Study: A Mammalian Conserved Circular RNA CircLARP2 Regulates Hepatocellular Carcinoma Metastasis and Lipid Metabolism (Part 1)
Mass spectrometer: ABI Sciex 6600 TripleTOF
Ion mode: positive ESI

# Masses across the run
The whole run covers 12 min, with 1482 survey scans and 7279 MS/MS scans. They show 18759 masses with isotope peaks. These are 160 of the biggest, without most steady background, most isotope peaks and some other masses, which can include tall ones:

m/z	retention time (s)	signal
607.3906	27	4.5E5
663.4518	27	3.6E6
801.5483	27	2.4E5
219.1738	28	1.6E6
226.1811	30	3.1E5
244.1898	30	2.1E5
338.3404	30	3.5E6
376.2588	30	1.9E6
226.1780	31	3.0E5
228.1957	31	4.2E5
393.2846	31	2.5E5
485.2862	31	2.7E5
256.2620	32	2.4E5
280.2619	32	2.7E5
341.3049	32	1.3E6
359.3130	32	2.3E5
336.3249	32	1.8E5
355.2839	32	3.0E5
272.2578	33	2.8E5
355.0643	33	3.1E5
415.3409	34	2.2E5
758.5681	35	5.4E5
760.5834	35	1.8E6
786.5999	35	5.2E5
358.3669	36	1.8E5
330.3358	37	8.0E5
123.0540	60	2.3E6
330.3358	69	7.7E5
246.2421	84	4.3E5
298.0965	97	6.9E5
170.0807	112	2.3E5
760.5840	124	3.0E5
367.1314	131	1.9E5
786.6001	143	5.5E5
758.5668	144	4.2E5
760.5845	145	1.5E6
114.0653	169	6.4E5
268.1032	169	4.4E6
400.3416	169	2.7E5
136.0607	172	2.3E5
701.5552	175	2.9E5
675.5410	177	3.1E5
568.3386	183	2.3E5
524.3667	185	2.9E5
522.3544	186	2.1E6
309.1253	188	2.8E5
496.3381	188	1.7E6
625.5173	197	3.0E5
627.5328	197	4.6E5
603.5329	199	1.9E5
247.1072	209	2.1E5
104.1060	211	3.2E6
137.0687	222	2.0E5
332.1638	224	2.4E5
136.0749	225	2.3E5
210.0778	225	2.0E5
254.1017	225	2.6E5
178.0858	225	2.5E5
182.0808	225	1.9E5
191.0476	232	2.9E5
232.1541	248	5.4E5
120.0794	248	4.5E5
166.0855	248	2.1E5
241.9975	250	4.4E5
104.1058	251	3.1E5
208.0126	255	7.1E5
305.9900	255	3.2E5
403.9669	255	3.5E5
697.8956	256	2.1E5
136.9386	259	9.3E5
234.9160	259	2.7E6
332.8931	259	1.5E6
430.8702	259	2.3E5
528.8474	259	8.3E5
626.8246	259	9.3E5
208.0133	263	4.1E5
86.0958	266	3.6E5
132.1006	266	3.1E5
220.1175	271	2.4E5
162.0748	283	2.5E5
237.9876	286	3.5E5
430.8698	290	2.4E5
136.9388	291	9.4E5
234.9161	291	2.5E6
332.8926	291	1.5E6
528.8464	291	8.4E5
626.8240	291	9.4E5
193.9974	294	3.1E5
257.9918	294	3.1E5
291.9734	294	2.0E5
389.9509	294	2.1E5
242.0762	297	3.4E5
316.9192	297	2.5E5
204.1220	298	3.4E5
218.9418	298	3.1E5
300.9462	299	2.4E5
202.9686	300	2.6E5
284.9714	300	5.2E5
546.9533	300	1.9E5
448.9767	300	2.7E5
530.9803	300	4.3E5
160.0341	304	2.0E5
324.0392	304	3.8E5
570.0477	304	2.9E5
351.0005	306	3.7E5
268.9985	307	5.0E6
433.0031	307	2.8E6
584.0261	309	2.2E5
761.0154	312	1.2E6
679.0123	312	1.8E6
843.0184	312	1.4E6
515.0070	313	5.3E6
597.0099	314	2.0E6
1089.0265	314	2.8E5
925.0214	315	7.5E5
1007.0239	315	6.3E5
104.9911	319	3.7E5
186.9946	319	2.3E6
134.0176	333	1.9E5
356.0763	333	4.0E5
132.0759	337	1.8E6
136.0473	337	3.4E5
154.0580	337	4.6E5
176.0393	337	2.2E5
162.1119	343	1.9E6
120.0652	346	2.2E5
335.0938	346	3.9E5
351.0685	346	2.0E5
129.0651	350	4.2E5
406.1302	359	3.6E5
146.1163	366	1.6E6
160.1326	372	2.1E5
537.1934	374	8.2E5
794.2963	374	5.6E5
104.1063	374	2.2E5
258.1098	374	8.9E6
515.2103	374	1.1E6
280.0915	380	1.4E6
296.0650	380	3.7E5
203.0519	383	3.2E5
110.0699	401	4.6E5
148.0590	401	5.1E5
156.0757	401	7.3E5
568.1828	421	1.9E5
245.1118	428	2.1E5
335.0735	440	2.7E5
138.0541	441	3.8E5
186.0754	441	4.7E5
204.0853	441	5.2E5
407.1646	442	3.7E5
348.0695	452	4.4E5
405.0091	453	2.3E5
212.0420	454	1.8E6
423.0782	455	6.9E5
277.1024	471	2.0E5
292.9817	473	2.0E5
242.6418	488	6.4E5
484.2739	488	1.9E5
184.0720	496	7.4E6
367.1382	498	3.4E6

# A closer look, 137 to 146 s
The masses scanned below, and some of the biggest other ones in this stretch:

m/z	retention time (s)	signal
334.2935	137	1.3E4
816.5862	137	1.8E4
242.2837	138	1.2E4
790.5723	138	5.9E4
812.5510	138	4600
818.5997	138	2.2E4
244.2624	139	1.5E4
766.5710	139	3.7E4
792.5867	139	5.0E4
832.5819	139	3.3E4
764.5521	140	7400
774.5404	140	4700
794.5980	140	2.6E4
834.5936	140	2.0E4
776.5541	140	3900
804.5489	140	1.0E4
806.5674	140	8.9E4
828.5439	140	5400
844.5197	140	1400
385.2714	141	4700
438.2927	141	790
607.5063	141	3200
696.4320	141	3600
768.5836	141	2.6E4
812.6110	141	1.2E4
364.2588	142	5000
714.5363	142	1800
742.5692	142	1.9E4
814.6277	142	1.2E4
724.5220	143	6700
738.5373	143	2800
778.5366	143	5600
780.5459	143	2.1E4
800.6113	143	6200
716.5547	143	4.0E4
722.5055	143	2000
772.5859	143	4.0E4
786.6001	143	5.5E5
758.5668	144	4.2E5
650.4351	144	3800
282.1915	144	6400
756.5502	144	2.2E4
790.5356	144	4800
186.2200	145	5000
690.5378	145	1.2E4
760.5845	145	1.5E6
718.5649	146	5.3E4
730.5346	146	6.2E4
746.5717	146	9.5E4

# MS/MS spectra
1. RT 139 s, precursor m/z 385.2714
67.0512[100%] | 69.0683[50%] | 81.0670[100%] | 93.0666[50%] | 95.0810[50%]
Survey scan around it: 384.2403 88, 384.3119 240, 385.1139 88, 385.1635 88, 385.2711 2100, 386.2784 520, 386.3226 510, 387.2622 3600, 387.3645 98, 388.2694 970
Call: Ion formula C25H37O3+; adduct and structure open. This scan alone may not settle the call. Some main peaks are unassigned, so the spectrum may be mixed.

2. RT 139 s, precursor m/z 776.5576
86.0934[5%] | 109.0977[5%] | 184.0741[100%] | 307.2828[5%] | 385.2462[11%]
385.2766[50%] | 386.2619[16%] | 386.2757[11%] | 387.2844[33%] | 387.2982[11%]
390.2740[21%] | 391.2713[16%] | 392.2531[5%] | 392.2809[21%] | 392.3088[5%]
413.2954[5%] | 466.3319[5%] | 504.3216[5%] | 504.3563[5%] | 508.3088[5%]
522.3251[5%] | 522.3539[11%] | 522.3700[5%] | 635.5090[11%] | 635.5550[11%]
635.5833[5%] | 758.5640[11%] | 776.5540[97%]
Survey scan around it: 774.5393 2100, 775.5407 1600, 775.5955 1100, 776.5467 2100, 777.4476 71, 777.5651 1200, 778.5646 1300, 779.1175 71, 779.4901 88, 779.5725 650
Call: Best ion formula, uncertain: C45H79NO7P+. Class: Glycerophospholipids.
Peaks:
- 390.2740: C20H41NO4P+
- 392.2809: C23H38NO4+
- 504.3216: C29H47NO4P+
- 522.3539: C26H53NO7P+
- 522.3700: C30H53NO4P+
- 776.5540: C45H79NO7P+ precursor

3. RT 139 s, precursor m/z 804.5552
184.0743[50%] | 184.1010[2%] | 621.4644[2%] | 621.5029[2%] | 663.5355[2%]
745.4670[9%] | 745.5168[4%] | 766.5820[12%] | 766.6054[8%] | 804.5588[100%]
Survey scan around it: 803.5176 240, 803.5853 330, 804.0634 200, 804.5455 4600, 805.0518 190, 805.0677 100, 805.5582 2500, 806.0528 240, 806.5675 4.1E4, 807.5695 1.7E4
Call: Lipid: PC 38:7 (C46H78NO8P, [M+H]+). Sum composition; the individual chains are not resolved.
Peaks:
- 663.5355: C44H71O4+
- 745.5168: C44H74O7P+ (loss of C2H5NO)
- 804.5588: C46H79NO8P+ precursor

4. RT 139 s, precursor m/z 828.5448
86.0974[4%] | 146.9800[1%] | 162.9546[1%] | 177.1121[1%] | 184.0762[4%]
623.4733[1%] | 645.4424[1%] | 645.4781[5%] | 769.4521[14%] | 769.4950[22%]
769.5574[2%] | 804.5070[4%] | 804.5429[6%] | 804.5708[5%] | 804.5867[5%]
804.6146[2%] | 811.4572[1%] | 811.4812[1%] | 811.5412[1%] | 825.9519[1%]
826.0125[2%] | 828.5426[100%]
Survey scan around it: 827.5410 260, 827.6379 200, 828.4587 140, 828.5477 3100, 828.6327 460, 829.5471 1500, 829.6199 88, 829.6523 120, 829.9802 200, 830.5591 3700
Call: Best ion formula, uncertain: C46H80NNaO8P+. Another ion of the same compound would help confirm this.

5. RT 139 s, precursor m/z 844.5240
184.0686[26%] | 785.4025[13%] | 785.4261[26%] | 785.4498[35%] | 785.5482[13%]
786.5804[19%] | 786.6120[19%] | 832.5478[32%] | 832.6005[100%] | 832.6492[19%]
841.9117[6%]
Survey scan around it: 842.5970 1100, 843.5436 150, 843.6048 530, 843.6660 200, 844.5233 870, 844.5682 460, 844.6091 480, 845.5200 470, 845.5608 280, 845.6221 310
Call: Appears at about the same time as scan 4, and the two masses fit one molecule, C46H80NO8P, as [M+Na]+ there and [M+K]+ here. That would make the ion C46H80KNO8P+.

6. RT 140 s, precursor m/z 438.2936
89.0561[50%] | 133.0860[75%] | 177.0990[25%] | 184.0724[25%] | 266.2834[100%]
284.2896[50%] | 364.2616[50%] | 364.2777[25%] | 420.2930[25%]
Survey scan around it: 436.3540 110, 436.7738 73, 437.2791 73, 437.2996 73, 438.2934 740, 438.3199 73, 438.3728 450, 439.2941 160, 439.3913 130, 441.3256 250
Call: Ion formula C21H45NO6P+; adduct and structure open. This scan alone may not settle the call.
Peaks:
- 184.0724: C5H15NO4P+
- 266.2834: C18H36N+
- 364.2616: C18H39NO4P+ (loss of C3H6O2)

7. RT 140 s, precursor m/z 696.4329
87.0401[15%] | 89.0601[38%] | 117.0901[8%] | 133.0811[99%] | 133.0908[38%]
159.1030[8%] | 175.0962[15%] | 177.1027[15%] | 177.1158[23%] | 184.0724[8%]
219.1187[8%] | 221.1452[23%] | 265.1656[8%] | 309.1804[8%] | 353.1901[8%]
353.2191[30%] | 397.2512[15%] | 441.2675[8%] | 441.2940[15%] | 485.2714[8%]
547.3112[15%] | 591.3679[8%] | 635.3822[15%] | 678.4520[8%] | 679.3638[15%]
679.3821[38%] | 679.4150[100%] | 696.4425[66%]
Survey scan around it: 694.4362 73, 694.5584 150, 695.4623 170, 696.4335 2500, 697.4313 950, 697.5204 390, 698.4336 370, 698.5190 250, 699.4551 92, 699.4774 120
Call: Best ion formula, uncertain: C30H66NO16+.

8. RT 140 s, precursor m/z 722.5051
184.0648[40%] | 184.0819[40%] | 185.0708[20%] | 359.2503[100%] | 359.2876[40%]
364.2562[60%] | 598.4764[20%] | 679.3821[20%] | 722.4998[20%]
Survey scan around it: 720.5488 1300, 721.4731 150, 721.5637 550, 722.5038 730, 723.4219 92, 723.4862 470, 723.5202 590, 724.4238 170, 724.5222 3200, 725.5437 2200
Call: Best ion formula, uncertain: C41H73NO7P+. Class: Glycerophospholipids. This scan alone may not settle the call.

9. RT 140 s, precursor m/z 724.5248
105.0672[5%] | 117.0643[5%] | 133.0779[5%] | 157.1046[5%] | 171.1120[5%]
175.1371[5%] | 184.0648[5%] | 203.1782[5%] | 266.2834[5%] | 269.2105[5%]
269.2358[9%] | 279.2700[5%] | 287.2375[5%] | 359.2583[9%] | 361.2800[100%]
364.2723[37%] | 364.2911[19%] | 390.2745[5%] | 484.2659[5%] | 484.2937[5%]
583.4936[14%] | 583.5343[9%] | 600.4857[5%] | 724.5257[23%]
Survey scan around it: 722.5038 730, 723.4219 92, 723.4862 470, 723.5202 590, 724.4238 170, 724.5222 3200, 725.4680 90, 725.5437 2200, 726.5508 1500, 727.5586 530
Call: Ion formula C41H75NO7P+; adduct and structure open.

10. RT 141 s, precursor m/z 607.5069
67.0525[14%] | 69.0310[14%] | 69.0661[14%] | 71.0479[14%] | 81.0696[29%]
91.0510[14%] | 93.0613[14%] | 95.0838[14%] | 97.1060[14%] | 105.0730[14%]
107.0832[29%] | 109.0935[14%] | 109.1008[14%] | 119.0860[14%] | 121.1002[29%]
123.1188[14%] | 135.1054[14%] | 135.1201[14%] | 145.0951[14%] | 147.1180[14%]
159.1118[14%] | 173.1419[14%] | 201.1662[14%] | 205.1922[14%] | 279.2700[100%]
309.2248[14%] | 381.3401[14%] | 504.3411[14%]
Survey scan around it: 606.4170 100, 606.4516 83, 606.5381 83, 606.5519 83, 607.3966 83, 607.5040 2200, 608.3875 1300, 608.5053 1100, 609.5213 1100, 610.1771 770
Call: Fragments with one fitting formula: 119.0860 C9H11+, 81.0696 C6H9+. No confident formula. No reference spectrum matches.

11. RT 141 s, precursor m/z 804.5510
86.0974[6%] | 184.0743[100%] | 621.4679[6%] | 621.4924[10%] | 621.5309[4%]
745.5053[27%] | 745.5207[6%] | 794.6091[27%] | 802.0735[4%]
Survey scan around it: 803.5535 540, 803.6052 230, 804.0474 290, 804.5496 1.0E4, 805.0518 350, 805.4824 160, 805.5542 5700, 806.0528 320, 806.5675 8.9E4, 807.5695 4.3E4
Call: Ion formula C46H79NO8P+; adduct and structure open. Class: Glycerophospholipids.
Peaks:
- 86.0974: C5H12N+
- 621.4924: C41H65O4+
- 745.5207: C44H74O7P+ (loss of C2H5NO)

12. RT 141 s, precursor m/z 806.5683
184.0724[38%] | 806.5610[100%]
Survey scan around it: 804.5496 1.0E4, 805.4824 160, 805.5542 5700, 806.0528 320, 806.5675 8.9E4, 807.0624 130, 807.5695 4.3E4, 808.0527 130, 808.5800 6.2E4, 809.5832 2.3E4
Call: Appears at about the same time as scan 4, and the two masses fit one molecule, C46H80NO8P, as [M+Na]+ there and [M+H]+ here. Probably PC 38:6, C46H80NO8P, as [M+H]+. This scan alone may not settle the call.
Peaks:
- 184.0724: C5H15NO4P+
- 806.5610: C46H81NO8P+ precursor

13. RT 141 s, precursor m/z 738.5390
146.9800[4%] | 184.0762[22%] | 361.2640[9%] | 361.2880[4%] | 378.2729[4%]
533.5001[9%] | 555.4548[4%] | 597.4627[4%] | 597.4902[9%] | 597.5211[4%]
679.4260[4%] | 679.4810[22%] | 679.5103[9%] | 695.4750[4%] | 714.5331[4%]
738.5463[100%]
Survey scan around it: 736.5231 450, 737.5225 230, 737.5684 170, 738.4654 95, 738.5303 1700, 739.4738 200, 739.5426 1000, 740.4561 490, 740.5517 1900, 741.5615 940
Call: Ion formula C40H78NNaO7P+; adduct and structure open. Class: Glycerophospholipids. Another ion of the same compound would help confirm this.
Peaks:
- 184.0762: C12H10NO+
- 597.5211: C38H70NaO3+
- 679.5103: C40H72O6P+
- 738.5463: C40H78NNaO7P+ precursor

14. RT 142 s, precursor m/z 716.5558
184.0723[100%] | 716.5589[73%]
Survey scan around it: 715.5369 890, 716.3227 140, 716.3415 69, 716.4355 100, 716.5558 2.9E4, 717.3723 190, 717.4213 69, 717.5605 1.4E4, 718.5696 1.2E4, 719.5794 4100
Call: [M+H]+ of PC O-32:2, C40H78NO7P (rule-based lipid annotation). Only the total of carbons and double bonds is known.
Peaks:
- 184.0723: C5H15NO4P+
- 716.5589: C40H79NO7P+ precursor

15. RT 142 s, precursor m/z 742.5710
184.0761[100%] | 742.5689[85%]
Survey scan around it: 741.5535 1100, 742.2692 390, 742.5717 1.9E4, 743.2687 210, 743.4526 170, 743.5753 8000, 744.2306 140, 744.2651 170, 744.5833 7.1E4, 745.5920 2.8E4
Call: Ion C42H81NO7P+, likely [M+H]+ of C42H80NO7P; structure open. Class: Glycerophospholipids.
Peaks:
- 184.0761: C12H10NO+
- 742.5689: C42H81NO7P+ precursor

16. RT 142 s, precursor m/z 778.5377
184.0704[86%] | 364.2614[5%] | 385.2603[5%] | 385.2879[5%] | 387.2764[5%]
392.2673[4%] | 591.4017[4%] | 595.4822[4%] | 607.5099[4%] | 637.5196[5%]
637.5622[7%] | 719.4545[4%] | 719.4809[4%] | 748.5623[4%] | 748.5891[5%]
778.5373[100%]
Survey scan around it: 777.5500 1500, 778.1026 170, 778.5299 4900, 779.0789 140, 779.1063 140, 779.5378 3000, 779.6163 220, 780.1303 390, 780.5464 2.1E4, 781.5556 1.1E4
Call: Ion formula C42H78NNaO8P+; adduct and structure open. Class: Glycerophospholipids. Another ion of the same compound would help confirm this.

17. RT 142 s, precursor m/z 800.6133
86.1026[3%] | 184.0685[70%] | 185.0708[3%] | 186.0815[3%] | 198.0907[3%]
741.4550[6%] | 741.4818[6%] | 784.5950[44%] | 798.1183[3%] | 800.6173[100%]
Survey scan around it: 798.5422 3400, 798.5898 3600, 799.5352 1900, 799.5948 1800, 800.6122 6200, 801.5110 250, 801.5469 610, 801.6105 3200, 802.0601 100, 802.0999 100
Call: Ion formula C45H87NO8P+; adduct and structure open. This scan alone may not settle the call.

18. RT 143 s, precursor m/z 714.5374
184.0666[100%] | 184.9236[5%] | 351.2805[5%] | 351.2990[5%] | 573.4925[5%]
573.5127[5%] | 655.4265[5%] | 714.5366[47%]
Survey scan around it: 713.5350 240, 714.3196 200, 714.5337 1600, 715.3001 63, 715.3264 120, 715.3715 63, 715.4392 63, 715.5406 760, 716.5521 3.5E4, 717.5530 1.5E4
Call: Ion formula C38H78NNaO7P+; adduct and structure open. Another ion of the same compound would help confirm this.

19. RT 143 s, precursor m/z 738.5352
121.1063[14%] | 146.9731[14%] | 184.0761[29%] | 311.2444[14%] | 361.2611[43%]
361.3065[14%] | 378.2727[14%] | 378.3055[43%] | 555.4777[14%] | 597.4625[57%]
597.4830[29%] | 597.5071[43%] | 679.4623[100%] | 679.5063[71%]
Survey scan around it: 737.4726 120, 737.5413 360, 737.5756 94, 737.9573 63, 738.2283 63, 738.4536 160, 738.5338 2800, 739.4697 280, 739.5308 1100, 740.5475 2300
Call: Elutes with scan 14, and together they fit one molecule, C40H78NO7P, as [M+H]+ there and [M+Na]+ here. Probably PC O-32:2, C40H78NO7P, as [M+Na]+. Another ion of the same compound would help confirm this.
Peaks:
- 184.0761: C12H10NO+
- 679.4623: C37H69NaO7P+ (loss of C3H9N)

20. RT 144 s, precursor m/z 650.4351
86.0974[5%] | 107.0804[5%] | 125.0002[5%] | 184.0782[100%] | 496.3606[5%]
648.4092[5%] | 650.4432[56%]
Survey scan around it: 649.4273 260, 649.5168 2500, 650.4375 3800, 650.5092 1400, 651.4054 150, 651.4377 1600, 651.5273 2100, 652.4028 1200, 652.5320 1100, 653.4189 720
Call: Best ion formula, uncertain: C33H65NO9P+. This scan alone may not settle the call. Some main peaks are unassigned, so the spectrum may be mixed.

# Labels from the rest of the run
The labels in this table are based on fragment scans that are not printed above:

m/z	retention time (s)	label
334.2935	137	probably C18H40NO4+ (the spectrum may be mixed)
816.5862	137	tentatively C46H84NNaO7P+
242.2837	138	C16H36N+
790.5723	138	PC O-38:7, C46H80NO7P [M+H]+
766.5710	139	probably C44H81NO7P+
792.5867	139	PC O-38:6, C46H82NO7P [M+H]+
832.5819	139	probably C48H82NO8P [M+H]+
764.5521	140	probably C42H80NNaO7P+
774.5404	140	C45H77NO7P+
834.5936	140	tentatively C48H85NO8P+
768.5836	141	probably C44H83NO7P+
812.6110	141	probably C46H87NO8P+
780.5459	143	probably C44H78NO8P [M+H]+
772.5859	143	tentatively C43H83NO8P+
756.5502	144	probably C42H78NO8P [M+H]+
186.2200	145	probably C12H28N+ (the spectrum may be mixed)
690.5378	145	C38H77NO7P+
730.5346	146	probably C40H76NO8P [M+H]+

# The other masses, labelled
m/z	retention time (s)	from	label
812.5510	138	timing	probably [M+Na]+ of the molecule that gives 790.5723 (PC O-38:7)
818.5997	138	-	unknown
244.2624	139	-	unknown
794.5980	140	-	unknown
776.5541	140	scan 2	tentatively C45H79NO7P+
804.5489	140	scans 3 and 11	PC 38:7, C46H78NO8P [M+H]+
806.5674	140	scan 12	likely PC 38:6, C46H80NO8P [M+H]+
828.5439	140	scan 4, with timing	probably [M+Na]+ of the molecule that gives 806.5674 (likely PC 38:6)
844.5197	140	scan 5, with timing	probably [M+K]+ of the molecule that gives 806.5674 (likely PC 38:6)
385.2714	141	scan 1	probably C25H37O3+ (the spectrum may be mixed)
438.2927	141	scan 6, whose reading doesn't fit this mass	unknown
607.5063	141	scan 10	unknown
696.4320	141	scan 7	tentatively C30H66NO16+
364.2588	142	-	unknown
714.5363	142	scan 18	probably C38H78NNaO7P+
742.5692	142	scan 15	probably C42H80NO7P [M+H]+
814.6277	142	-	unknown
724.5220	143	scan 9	probably C41H75NO7P+
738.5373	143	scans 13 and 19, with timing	probably [M+Na]+ of the molecule that gives 716.5547 (PC O-32:2)
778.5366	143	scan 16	probably C42H78NNaO8P+
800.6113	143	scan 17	probably C45H87NO8P+
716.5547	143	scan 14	PC O-32:2, C40H78NO7P [M+H]+
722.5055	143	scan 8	tentatively C41H73NO7P+
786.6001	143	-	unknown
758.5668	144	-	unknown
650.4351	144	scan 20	tentatively C33H65NO9P+ (the spectrum may be mixed)
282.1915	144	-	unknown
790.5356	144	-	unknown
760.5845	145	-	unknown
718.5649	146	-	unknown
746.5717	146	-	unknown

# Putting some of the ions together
- At 138 s, 2 masses probably come from one molecule, PC O-38:7 (C46H80NO7P): 790.5723 [M+H]+ and 812.5510 [M+Na]+.
- At 140 s, 3 masses probably come from one molecule, likely PC 38:6 (C46H80NO8P): 806.5674 [M+H]+, 828.5439 [M+Na]+ and 844.5197 [M+K]+.
- At 143 s, 2 masses probably come from one molecule, PC O-32:2 (C40H78NO7P): 716.5547 [M+H]+ and 738.5373 [M+Na]+.